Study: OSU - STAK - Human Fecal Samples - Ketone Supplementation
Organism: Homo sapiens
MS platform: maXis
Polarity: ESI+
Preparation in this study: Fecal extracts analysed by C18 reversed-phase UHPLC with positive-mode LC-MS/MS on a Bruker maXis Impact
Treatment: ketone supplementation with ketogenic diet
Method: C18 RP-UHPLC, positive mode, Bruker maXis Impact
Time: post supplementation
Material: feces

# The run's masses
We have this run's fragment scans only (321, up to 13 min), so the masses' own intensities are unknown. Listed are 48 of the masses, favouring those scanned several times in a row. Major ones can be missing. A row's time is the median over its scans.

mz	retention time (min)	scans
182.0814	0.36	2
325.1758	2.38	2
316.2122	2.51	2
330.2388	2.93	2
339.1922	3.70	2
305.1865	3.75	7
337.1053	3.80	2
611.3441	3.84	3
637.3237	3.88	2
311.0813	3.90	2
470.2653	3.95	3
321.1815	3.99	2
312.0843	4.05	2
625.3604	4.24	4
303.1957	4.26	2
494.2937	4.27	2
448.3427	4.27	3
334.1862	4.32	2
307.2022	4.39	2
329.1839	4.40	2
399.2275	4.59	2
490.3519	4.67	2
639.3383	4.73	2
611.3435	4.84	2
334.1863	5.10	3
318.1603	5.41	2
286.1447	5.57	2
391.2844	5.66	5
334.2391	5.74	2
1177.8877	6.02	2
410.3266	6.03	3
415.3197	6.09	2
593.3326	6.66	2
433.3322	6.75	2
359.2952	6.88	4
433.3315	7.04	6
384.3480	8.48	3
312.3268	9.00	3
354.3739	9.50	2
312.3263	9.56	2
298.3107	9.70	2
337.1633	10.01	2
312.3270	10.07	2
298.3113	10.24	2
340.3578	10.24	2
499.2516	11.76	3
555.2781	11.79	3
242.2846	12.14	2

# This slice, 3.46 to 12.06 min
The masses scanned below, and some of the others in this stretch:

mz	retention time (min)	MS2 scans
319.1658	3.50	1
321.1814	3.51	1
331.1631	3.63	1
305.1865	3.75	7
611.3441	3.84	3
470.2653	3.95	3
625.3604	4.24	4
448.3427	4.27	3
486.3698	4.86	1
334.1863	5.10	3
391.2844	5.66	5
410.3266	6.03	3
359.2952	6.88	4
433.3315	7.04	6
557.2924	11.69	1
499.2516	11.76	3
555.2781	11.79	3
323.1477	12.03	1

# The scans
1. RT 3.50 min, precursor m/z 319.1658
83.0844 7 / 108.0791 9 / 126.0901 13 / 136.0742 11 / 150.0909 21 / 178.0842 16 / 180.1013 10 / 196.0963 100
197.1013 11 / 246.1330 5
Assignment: C17H23N2O4+; most likely C17H22N2O4 as [M+H]+. No structure assigned. A better scan would help confirm this.
Peaks:
m/z 150.0909 C9H12NO+
m/z 180.1013 C10H14NO2+
m/z 196.0963 C10H14NO3+

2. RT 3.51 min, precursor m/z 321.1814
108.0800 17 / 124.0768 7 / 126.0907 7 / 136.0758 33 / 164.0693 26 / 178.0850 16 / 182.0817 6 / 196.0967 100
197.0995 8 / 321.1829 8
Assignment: Tentative composition C17H25N2O4+. This ion alone may not settle the call.
Peaks:
m/z 108.0800 C7H10N+
m/z 126.0907 C7H12NO+
m/z 136.0758 C8H10NO+
m/z 178.0850 C10H12NO2+
m/z 182.0817 C9H12NO3+
m/z 196.0967 C10H14NO3+
m/z 321.1829 C17H25N2O4+ (precursor)

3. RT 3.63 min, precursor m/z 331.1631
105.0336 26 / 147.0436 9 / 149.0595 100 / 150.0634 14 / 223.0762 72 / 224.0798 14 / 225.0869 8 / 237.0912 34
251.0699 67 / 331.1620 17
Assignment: Tentative composition C16H24N2NaO4+. This ion alone may not settle the call. Much of the strong signal is not assigned to this ion.

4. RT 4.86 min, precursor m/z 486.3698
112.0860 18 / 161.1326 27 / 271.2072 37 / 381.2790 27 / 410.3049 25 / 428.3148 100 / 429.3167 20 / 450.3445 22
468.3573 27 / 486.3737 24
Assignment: Tentative composition C29H48N3O3+.
Peaks:
m/z 112.0860 C5H10N3+
m/z 161.1326 C12H17+
m/z 381.2790 C26H37O2+
m/z 410.3049 C27H40NO2+ (C2H8N2O lost)
m/z 428.3148 C27H42NO3+ (C2H6N2 lost)
m/z 468.3573 C29H46N3O2+ (H2O lost)
m/z 486.3737 C29H48N3O3+ (precursor)

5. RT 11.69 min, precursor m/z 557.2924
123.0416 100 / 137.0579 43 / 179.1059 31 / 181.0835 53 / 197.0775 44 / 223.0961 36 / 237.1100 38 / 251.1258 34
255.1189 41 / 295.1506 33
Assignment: Tentative formulas, best first: C26H46NaO11+ 0.12.

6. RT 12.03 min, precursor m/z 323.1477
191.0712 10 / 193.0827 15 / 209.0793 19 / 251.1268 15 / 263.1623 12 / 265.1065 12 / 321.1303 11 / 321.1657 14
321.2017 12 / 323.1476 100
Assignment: Tentative composition C15H24NaO6+. This spectrum alone may not be enough to confirm it.
Peaks:
m/z 193.0827 C9H14NaO3+
m/z 209.0793 C9H14NaO4+
m/z 251.1268 C14H19O4+
m/z 323.1476 C15H24NaO6+ (precursor)

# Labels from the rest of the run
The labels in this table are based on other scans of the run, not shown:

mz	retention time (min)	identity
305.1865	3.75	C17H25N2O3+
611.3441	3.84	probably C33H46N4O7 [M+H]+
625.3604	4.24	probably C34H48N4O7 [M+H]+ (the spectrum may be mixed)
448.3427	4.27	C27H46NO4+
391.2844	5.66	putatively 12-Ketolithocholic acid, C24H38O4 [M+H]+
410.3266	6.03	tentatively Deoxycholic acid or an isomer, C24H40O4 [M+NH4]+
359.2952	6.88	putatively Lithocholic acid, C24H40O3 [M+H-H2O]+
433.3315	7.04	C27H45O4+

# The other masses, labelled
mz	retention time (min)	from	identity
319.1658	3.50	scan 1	probably C17H22N2O4 [M+H]+
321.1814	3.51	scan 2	tentatively C17H25N2O4+
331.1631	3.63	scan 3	tentatively C16H24N2NaO4+ (the spectrum may be mixed)
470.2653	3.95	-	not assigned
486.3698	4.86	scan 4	tentatively C29H48N3O3+
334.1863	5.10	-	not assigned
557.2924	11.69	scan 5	not assigned
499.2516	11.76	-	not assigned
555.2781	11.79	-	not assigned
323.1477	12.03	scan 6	tentatively C15H24NaO6+